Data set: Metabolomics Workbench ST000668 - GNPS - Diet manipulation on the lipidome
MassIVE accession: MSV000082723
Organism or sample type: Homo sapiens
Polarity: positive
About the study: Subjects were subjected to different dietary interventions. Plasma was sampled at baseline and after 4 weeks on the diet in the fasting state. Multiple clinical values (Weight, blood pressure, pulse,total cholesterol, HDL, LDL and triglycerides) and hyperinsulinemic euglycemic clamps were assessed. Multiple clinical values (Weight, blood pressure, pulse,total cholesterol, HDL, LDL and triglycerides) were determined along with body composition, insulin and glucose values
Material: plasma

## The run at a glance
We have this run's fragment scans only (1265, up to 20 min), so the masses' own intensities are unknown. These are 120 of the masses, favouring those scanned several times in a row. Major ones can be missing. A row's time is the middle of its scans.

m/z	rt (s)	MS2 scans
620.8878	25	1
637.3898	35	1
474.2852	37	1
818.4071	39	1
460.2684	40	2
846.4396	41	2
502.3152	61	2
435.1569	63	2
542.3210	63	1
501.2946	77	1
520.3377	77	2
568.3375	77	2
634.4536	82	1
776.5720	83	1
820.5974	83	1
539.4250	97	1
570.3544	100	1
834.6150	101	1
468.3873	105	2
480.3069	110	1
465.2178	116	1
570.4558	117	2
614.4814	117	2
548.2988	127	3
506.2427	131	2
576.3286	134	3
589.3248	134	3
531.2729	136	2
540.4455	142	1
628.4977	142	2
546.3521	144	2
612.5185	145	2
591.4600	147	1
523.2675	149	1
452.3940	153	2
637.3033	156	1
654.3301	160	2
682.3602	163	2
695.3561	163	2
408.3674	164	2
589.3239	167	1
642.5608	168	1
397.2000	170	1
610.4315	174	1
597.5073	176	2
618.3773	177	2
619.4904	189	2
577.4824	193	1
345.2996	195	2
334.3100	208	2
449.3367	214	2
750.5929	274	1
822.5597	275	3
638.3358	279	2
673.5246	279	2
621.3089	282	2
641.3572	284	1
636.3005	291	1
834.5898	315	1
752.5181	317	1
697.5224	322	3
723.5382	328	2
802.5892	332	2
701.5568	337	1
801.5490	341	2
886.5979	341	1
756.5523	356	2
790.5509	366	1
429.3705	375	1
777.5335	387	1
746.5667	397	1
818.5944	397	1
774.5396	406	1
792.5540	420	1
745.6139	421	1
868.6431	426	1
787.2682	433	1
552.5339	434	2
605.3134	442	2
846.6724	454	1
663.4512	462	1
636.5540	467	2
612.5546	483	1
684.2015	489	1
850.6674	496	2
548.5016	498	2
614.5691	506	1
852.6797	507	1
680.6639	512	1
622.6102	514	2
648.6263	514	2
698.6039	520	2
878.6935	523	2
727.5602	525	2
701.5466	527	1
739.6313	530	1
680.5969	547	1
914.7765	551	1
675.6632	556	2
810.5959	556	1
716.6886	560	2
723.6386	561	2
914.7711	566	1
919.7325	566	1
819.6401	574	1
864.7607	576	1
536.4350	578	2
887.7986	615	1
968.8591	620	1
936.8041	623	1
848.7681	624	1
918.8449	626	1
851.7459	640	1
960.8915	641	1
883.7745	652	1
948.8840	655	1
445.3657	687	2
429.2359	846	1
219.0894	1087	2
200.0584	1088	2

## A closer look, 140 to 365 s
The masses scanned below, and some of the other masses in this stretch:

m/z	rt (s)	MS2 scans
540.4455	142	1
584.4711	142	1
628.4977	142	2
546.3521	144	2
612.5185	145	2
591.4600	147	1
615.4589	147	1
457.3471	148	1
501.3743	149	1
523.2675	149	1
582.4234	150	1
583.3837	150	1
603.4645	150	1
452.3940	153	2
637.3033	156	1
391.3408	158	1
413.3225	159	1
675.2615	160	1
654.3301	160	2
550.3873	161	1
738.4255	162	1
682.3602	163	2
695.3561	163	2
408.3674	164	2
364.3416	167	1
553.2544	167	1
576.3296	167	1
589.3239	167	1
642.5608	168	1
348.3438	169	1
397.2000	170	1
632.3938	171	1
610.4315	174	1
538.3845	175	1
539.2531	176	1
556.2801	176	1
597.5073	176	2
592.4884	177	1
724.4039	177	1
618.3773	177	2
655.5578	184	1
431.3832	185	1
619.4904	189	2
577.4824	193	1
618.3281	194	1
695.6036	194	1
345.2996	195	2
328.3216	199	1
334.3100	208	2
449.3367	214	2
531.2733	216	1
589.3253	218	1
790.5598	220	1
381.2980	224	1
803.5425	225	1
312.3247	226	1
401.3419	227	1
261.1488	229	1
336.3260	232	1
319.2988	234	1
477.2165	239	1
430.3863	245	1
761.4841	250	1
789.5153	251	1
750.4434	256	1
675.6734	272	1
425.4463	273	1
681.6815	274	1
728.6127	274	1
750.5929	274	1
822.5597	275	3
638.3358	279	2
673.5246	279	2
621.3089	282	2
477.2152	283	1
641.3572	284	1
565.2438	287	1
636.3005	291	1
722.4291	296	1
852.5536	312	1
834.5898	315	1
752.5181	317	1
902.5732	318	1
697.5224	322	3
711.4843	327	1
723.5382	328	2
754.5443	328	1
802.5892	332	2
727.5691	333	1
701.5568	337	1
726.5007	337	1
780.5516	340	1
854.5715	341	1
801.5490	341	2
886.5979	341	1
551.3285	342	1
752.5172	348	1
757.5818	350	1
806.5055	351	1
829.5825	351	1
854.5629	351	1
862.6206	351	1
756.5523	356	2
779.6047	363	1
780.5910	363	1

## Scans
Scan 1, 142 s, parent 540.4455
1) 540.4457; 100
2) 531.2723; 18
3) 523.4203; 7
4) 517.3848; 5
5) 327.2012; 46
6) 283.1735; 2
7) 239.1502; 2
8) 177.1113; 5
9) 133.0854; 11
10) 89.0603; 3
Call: C28H62NO8+; most likely C28H58O8 as [M+NH4]+. No structure assigned. (p = 0.84).
Possible structures for C28H58O8 [M+NH4]+ (probability):
  CCCCCCCCCCCCCCOCCOCCOCCOCCOCCOCCOCCO: 0.26
  CCCCCCCCCCCCC(C)OCCOCCOCCOCCOCCOCCOCCO (in silico): 0.06
  other: 0.68
Fragment ions:
  327.2012 C14H31O8+
  523.4203 C28H59O8+ loss of NH3
  540.4457 C28H62NO8+ precursor

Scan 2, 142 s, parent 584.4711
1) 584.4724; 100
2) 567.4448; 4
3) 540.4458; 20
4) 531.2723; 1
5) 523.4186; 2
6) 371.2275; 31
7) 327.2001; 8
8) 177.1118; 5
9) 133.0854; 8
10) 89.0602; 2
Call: C30H66NO9+; most likely C30H62O9 as [M+NH4]+. No structure assigned. (p = 0.78).
Possible structures for C30H62O9 [M+NH4]+ (probability):
  CCCCCCCCCCCCCCOCCOCCOCCOCCOCCOCCOCCOCCO: 0.43
  CCCCCCCCCCCCC(C)OCCOCCOCCOCCOCCOCCOCCOCCO (in silico): 0.05
  other: 0.52
Fragment ions:
  89.0602 C4H9O2+
  133.0854 C6H13O3+
  177.1118 C8H17O4+
  327.2001 C14H31O8+
  371.2275 C16H35O9+
  523.4186 C28H59O8+ loss of C2H7NO
  567.4448 C30H63O9+ loss of NH3
  584.4724 C30H66NO9+ precursor

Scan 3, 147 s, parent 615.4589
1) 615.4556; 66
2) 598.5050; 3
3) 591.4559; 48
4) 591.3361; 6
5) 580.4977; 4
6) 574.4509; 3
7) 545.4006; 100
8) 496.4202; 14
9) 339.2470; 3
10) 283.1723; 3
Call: Best ion formula, uncertain: C36H64NaO6+. This ion alone may not settle the call.

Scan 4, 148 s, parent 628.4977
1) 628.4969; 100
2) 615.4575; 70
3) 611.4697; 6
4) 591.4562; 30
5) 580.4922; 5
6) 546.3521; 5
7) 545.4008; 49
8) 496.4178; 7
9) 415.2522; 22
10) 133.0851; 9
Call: Best ion formula, uncertain: C32H70NO10+. Some main peaks are unassigned, so the spectrum may be mixed.

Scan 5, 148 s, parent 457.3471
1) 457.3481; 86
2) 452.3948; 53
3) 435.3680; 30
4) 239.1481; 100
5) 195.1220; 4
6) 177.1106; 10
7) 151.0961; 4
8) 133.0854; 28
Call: C24H50NaO6+; most likely C24H50O6 as [M+Na]+. No structure assigned. (p = 0.75).
Possible structures for C24H50O6 [M+Na]+ (probability):
  CCCCCCCCCCCCCCOCCOCCOCCOCCOCCO: 0.50
  other: 0.50
Fragment ions:
  151.0961 C6H15O4+
  239.1481 C10H23O6+
  457.3481 C24H50NaO6+ precursor

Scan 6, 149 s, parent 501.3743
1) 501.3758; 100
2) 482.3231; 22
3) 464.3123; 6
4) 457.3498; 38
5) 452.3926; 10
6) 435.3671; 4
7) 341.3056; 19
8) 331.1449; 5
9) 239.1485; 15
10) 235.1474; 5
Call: Tentatively 3,6,9,12,15,18-Hexaoxadotriacontan-1-ol, CCCCCCCCCCCCCCOCCOCCOCCOCCOCCOCCO or a related isomer (C26H54O7, [M+Na]+). This scan alone may not settle the call. (p = 0.53).
Fragment ions:
  239.1485 C10H23O6+
  341.3056 C21H41O3+
  435.3671 C24H51O6+ loss of C2H3NaO
  501.3758 C26H54NaO7+ precursor

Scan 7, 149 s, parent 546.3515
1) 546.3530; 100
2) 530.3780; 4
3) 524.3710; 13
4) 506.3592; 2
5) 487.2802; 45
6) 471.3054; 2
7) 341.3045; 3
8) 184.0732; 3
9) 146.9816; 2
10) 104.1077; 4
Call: Likely the lipid LPC 18:0 or its isomer PC O-18:0 (C26H54NO7P, [M+Na]+). (p = 0.73).
Fragment ions:
  104.1077 C5H14NO+
  341.3045 C21H41O3+
  487.2802 C23H45NaO7P+ loss of C3H9N
  546.3530 C26H54NNaO7P+ precursor

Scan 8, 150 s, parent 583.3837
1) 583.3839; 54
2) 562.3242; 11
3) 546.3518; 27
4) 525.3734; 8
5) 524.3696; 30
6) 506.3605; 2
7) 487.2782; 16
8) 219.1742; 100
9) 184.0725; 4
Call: Best ion formula, uncertain: C33H51N4O5+. (p = 0.57).
Possible structures for C33H47N3O5 [M+NH4]+ (probability):
  CC(C)(C)c1cc(Cn2c(=O)[nH]c(=O)n(Cc3cc(C(C)(C)C)c(O)c(C(C)(C)C)c3)c2=O)cc(C(C)(C)C)c1O: 0.46
  other: 0.54
Fragment ions:
  219.1742 C15H23O+
  583.3839 C33H51N4O5+ precursor

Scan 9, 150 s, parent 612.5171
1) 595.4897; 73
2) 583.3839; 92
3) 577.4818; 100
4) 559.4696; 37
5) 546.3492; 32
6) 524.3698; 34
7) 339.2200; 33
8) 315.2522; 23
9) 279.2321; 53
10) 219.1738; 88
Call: Best ion formula, uncertain: C36H70NO6+.
Fragment ions:
  219.1738 C15H23O+
  279.2321 C18H31O2+
  315.2522 C18H35O4+
  559.4696 C36H63O4+ loss of 2 H2O + NH3
  577.4818 C36H65O5+ loss of H2O + NH3
  595.4897 C36H67O6+ loss of NH3

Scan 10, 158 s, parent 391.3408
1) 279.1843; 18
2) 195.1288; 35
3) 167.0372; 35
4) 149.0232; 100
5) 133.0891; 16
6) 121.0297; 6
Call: Best ion formula, uncertain: C22H47O5+. This scan alone may not settle the call. Some main peaks are unassigned, so the spectrum may be mixed.

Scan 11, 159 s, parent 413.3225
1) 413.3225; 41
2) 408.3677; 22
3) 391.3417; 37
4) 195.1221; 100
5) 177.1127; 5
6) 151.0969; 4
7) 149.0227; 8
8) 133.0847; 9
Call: Tentatively 2-[2-[2-(2-tetradecoxyethoxy)ethoxy]ethoxy]ethanol, CCCCCCCCCCCCCCOCCOCCOCCOCCO or a related isomer (C22H46O5, [M+Na]+). This ion alone may not settle the call. (p = 0.55).
Fragment ions:
  195.1221 C8H19O5+
  413.3225 C22H46NaO5+ precursor

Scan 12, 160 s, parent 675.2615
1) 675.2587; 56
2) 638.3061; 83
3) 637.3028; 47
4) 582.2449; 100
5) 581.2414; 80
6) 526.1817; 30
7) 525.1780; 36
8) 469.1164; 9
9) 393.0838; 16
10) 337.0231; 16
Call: Best ion formula, uncertain: C33H50KO8P2+. (p = 0.58).
Possible structures for C33H50O8P2 [M+K]+ (probability):
  CC(C)(C)c1ccc(OP2(=O)OCC3(CO2)COP(=O)(Oc2ccc(C(C)(C)C)cc2C(C)(C)C)OC3)c(C(C)(C)C)c1: 0.35
  other: 0.65
Fragment ions:
  526.1817 C27H37KO4P2+•
  582.2449 C31H45KO4P2+•
  675.2587 C33H50KO8P2+ precursor

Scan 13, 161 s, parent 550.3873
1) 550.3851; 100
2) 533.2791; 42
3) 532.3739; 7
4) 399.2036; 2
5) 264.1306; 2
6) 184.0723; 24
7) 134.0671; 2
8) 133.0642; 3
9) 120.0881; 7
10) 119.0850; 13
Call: The ion is C28H57NO7P+.

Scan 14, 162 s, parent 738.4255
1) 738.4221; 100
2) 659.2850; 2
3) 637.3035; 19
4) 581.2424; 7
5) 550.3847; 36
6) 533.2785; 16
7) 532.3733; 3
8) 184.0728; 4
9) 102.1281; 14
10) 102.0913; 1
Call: Fragments with one fitting formula: 102.1281 C6H16N+. Ranked ion formulas (unconfirmed): C35H64NO15+ 0.44. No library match.

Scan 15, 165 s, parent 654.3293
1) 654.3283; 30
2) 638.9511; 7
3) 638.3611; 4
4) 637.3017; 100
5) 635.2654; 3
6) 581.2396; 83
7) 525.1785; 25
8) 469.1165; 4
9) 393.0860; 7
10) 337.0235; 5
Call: [M+NH4]+ of C33H50O8P2; best candidate, uncertain: CC(C)(C)c1ccc(OP2(=O)OCC3(CO2)COP(=O)(Oc2ccc(C(C)(C)C)cc2C(C)(C)C)OC3)c(C(C)(C)C)c1. (p = 0.63).
Possible structures for C33H50O8P2 [M+NH4]+ (probability):
  CC(C)(C)c1ccc(OP2(=O)OCC3(CO2)COP(=O)(Oc2ccc(C(C)(C)C)cc2C(C)(C)C)OC3)c(C(C)(C)C)c1: 0.63
  other: 0.37
Fragment ions:
  393.0860 C15H23O8P2+
  469.1165 C21H27O8P2+
  525.1785 C25H35O8P2+
  581.2396 C29H43O8P2+ loss of C4H11N
  637.3017 C33H51O8P2+ loss of NH3
  654.3283 C33H54NO8P2+ precursor

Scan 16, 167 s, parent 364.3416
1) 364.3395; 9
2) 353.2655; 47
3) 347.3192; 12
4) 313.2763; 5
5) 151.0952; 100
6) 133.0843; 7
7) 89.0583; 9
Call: Best ion formula, uncertain: C20H46NO4+. This scan alone may not settle the call.

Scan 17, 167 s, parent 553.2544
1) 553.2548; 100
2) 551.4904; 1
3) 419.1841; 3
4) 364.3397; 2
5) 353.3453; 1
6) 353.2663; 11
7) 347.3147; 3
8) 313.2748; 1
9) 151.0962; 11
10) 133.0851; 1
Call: Best ion formula, uncertain: C33H38NaO6+. This ion alone may not settle the call.

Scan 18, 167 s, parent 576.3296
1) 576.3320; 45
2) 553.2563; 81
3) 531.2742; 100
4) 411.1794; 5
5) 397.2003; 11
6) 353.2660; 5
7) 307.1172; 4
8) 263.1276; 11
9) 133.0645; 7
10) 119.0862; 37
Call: Neutral losses: C2H7N to 531.2742. Fragments with one fitting formula: 119.0862 C9H11+. No formula scored well. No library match.

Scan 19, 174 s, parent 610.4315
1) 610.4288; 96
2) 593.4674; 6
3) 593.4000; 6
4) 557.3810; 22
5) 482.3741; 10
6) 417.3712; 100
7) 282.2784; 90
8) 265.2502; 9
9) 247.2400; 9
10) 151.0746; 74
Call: The ion is C34H60NO8+. (p = 1.00). Likely class: Prenol lipids.
Fragment ions:
  151.0746 C9H11O2+
  282.2784 C18H36NO+
  417.3712 C28H49O2+
  482.3741 C32H50O3+•
  557.3810 C34H53O6+ loss of 2 H2O + NH3
  610.4288 C34H60NO8+ precursor

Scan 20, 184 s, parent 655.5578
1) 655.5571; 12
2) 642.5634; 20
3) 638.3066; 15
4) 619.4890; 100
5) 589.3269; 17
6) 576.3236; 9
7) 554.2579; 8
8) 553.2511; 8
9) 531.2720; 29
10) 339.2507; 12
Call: Best ion formula, uncertain: C38H75N2O6+. This ion alone may not settle the call. Some main peaks are unassigned, so the spectrum may be mixed.

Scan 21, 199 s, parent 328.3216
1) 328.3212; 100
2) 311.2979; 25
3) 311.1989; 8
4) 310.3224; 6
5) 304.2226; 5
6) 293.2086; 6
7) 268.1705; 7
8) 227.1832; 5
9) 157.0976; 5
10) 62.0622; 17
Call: No formula scored well. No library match.

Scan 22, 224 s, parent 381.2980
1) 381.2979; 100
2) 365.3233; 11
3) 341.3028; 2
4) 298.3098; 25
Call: The ion is C21H42NaO4+. This ion alone may not settle the call.

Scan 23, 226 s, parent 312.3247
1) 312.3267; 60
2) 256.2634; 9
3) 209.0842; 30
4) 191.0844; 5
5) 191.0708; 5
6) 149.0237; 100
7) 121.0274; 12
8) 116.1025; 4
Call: The ion is C20H42NO+. This scan alone may not settle the call. Some main peaks are unassigned, so the spectrum may be mixed.

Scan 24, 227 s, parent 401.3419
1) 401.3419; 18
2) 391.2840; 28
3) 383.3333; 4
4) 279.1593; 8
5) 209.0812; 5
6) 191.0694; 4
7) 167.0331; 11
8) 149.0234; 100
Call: The ion is C27H45O2+. Some main peaks are unassigned, so the spectrum may be mixed.

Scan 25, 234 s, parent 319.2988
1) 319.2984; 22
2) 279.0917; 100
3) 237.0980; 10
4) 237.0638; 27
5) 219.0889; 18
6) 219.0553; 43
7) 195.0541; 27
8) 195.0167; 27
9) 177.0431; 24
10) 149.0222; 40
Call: Best ion formula, uncertain: C22H39O+. This ion alone may not settle the call. Some main peaks are unassigned, so the spectrum may be mixed.

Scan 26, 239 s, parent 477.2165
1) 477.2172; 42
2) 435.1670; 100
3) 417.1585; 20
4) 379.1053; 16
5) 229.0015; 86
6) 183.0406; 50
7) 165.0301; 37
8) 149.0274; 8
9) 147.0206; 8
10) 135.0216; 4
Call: Best ion formula, uncertain: C22H39O7P2+. (p = 0.74). Likely class: Benzene and substituted derivatives.
Fragment ions:
  147.0206 C5H8O3P+
  165.0301 C5H10O4P+
  229.0015 C5H11O6P2+
  379.1053 C15H25O7P2+ loss of C7H14
  417.1585 C19H31O6P2+ loss of C3H8O
  435.1670 C19H33O7P2+ loss of C3H6
  477.2172 C22H39O7P2+ precursor

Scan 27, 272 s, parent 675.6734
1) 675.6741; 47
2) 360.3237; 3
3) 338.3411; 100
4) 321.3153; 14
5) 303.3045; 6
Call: The ion is C44H87N2O2+. (p = 0.98). Likely class: Fatty Acyls.
Fragment ions:
  303.3045 C22H39+
  321.3153 C22H41O+
  338.3411 C22H44NO+
  675.6741 C44H87N2O2+ precursor

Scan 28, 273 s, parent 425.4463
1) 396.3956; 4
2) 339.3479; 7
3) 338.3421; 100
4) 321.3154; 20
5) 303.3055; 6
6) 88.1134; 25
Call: The ion is C27H57N2O+. (p = 0.97).
Fragment ions:
  338.3421 C22H44NO+ loss of C5H13N

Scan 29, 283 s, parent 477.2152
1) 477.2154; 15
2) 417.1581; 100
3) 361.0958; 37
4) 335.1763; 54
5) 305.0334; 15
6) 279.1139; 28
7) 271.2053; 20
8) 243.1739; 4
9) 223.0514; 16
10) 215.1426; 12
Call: Ranked ion formulas (unconfirmed): C22H39O7P2+ 0.16. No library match.

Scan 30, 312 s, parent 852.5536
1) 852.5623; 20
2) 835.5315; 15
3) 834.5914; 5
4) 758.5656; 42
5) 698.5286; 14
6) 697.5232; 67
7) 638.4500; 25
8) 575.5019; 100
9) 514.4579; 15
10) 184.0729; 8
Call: PI 34:2, C43H79O13P, [M+NH4]+; phosphatidylinositol by its class-specific fragments. Only the total of carbons and double bonds is known.
Fragment ions:
  575.5019 C37H67O4+
  697.5232 C40H73O9+
  835.5315 C43H80O13P+ loss of NH3
  852.5623 C43H83NO13P+ precursor

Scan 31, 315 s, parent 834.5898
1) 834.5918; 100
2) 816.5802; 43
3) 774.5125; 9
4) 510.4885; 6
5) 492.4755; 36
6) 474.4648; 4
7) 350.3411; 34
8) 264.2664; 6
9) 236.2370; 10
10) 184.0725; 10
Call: Tentatively the lipid Hex2Cer 32:1;O2 (C44H83NO13, [M+H]+). (p = 0.55).
Fragment ions:
  236.2370 C16H30N+
  350.3411 C23H44NO+
  474.4648 C32H60NO+
  492.4755 C32H62NO2+
  510.4885 C32H64NO3+
  774.5125 C41H74O13+•
  816.5802 C44H82NO12+ loss of H2O
  834.5918 C44H84NO13+ precursor

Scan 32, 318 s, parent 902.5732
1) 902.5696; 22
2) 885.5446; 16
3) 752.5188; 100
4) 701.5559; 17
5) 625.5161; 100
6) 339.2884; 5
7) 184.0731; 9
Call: Level 3: PI 38:5 | C47H81O13P | [M+NH4]+. Sum composition; the individual chains are not resolved.
Fragment ions:
  339.2884 C21H39O3+
  701.5559 C40H77O9+
  885.5446 C47H82O13P+ loss of NH3
  902.5696 C47H85NO13P+ precursor

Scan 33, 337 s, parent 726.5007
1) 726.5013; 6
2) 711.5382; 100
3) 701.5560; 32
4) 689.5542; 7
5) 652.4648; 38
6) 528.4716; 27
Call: The ion is C38H74NNaO8P+. This ion alone may not settle the call. Some main peaks are unassigned, so the spectrum may be mixed.

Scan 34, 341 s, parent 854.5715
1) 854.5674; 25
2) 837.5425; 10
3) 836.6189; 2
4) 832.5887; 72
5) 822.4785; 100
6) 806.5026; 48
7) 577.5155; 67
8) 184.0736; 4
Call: [M+NH4]+ of PI 34:1, C43H81O13P (rule-based lipid annotation).
Fragment ions:
  577.5155 C37H69O4+
  837.5425 C43H82O13P+ loss of NH3
  854.5674 C43H85NO13P+ precursor

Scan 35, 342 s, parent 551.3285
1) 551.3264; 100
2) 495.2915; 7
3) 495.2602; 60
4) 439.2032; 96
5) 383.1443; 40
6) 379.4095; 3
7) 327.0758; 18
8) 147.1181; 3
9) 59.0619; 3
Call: Best ion formula, uncertain: C34H48O4P+. This ion alone may not settle the call. (p = 0.54).
Fragment ions:
  327.0758 C18H16O4P+
  439.2032 C26H32O4P+
  551.3264 C34H48O4P+ precursor

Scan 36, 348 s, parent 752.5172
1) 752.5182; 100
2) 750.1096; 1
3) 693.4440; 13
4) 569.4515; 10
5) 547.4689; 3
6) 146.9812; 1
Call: C40H76NNaO8P+; most likely C40H76NO8P as [M+Na]+. No structure assigned. (p = 0.98). Likely class: Glycerophospholipids.
Fragment ions:
  146.9812 C2H5NaO4P+
  693.4440 C37H67NaO8P+ loss of C3H9N
  752.5182 C40H76NNaO8P+ precursor

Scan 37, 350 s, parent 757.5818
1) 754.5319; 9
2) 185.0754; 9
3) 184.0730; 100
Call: Likely the lipid SM 37:3;O3 (C42H81N2O7P, [M+H]+). (p = 0.72).
Fragment ions:
  184.0730 C5H15NO4P+

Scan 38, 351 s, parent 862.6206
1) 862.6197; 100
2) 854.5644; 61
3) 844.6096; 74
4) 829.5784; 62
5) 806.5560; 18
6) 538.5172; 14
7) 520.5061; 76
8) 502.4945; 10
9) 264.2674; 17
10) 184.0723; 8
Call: C46H88NO13+; most likely C46H87NO13 as [M+H]+. No structure assigned. (p = 1.00).
Fragment ions:
  264.2674 C18H34N+
  502.4945 C34H64NO+
  520.5061 C34H66NO2+
  538.5172 C34H68NO3+
  844.6096 C46H86NO12+ loss of H2O
  862.6197 C46H88NO13+ precursor

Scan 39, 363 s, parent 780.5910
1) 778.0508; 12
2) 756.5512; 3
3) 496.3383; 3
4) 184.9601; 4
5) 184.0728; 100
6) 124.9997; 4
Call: The ion is C45H83NO7P+. (p = 0.99). Likely class: Glycerophospholipids.
Fragment ions:
  184.0728 C5H15NO4P+

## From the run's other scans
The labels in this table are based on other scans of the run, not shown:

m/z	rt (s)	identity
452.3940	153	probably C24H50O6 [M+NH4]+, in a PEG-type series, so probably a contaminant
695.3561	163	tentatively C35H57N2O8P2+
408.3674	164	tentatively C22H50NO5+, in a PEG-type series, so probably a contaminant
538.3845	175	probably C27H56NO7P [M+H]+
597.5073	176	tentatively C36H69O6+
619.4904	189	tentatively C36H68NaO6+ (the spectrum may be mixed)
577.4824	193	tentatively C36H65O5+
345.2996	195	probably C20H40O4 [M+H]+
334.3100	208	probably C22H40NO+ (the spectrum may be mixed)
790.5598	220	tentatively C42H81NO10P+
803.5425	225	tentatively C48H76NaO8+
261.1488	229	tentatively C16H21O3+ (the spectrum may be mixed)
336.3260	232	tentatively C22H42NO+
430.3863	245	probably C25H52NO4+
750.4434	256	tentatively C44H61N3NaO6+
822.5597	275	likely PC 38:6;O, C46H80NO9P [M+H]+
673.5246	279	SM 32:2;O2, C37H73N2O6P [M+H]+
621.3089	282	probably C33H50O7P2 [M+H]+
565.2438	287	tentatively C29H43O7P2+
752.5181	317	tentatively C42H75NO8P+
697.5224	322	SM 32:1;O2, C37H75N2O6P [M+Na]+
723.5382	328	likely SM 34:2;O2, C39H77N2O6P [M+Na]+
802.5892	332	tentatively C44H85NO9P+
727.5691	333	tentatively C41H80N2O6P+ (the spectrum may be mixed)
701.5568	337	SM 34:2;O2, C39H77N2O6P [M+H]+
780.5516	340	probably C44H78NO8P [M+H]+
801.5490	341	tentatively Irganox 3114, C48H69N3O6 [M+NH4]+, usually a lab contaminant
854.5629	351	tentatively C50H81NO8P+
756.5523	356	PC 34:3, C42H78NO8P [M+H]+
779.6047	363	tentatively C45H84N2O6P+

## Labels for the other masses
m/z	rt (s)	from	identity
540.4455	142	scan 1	probably C28H58O8 [M+NH4]+, in a PEG-type series, so probably a contaminant
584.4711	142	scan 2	probably C30H62O9 [M+NH4]+, in a PEG-type series, so probably a contaminant
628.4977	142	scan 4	tentatively C32H70NO10+ (the spectrum may be mixed), in a PEG-type series, so probably a contaminant
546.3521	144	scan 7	likely LPC 18:0 or its isomer PC O-18:0, C26H54NO7P [M+Na]+
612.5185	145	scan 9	tentatively C36H70NO6+
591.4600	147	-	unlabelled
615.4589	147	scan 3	tentatively C36H64NaO6+
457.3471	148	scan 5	probably C24H50O6 [M+Na]+
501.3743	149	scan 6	tentatively 3,6,9,12,15,18-Hexaoxadotriacontan-1-ol or an isomer, C26H54O7 [M+Na]+, usually a lab contaminant
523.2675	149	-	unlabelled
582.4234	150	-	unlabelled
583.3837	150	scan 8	tentatively C33H51N4O5+
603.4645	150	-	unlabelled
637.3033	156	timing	probably [M+H]+ of the molecule that gives 654.3301 (C33H50O8P2), usually a lab contaminant
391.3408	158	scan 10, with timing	probably [M+H]+ of the molecule that gives 413.3225 (C22H46O5), usually a lab contaminant
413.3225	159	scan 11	tentatively 2-[2-[2-(2-tetradecoxyethoxy)ethoxy]ethoxy]ethanol or an isomer, C22H46O5 [M+Na]+, usually a lab contaminant
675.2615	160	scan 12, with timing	probably [M+K]+ of the molecule that gives 654.3301 (C33H50O8P2), usually a lab contaminant
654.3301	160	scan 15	tentatively CC(C)(C)c1ccc(OP2(=O)OCC3(CO2)COP(=O)(Oc2ccc(C(C)(C)C)cc2C(C)(C)C)OC3)c(C(C)(C)C)c1, C33H50O8P2 [M+NH4]+, usually a lab contaminant
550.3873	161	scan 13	probably C28H57NO7P+
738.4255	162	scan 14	unlabelled
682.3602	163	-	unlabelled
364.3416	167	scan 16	tentatively C20H46NO4+, in a PEG-type series, so probably a contaminant
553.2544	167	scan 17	tentatively C33H38NaO6+
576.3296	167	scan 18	unlabelled
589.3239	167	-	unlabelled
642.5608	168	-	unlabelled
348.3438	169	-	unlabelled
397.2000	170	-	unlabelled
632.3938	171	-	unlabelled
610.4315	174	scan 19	C34H60NO8+
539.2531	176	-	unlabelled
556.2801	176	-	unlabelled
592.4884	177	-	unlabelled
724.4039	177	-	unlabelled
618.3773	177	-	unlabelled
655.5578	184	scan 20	tentatively C38H75N2O6+ (the spectrum may be mixed)
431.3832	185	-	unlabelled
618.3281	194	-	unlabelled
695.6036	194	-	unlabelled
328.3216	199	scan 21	unlabelled
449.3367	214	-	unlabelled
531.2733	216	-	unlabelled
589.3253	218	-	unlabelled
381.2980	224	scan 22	probably C21H42NaO4+
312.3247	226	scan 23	probably C20H42NO+ (the spectrum may be mixed)
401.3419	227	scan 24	probably C27H45O2+ (the spectrum may be mixed)
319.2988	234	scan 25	tentatively C22H39O+ (the spectrum may be mixed)
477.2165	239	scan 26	tentatively C22H39O7P2+
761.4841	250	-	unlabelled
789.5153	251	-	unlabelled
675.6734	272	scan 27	C44H87N2O2+
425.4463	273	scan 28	C27H57N2O+
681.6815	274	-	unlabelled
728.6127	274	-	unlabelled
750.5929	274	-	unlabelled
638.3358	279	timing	probably [M+NH4]+ of the molecule that gives 621.3089 (C33H50O7P2)
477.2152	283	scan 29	unlabelled
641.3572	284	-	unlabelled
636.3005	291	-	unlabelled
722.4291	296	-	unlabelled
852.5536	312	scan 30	PI 34:2, C43H79O13P [M+NH4]+
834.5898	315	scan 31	tentatively Hex2Cer 32:1;O2, C44H83NO13 [M+H]+
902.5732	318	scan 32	PI 38:5, C47H81O13P [M+NH4]+
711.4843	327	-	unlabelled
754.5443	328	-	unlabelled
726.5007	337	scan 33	probably C38H74NNaO8P+ (the spectrum may be mixed)
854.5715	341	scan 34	PI 34:1, C43H81O13P [M+NH4]+
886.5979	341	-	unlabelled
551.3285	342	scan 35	tentatively C34H48O4P+
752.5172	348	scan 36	probably C40H76NO8P [M+Na]+
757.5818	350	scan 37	likely SM 37:3;O3, C42H81N2O7P [M+H]+
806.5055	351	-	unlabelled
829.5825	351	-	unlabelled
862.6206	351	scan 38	probably C46H87NO13 [M+H]+
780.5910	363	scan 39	C45H83NO7P+

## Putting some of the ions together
- At 159 s, 2 masses probably come from one molecule, tentatively 2-[2-[2-(2-tetradecoxyethoxy)ethoxy]ethoxy]ethanol or an isomer (C22H46O5), usually a lab contaminant: 413.3225 [M+Na]+ and 391.3408 [M+H]+.
- At 160 s, 3 masses probably come from one molecule, tentatively CC(C)(C)c1ccc(OP2(=O)OCC3(CO2)COP(=O)(Oc2ccc(C(C)(C)C)cc2C(C)(C)C)OC3)c(C(C)(C)C)c1 (C33H50O8P2), usually a lab contaminant: 654.3301 [M+NH4]+, 637.3033 [M+H]+ and 675.2615 [M+K]+.
- At 282 s, 2 masses probably come from one molecule, C33H50O7P2: 621.3089 [M+H]+ and 638.3358 [M+NH4]+.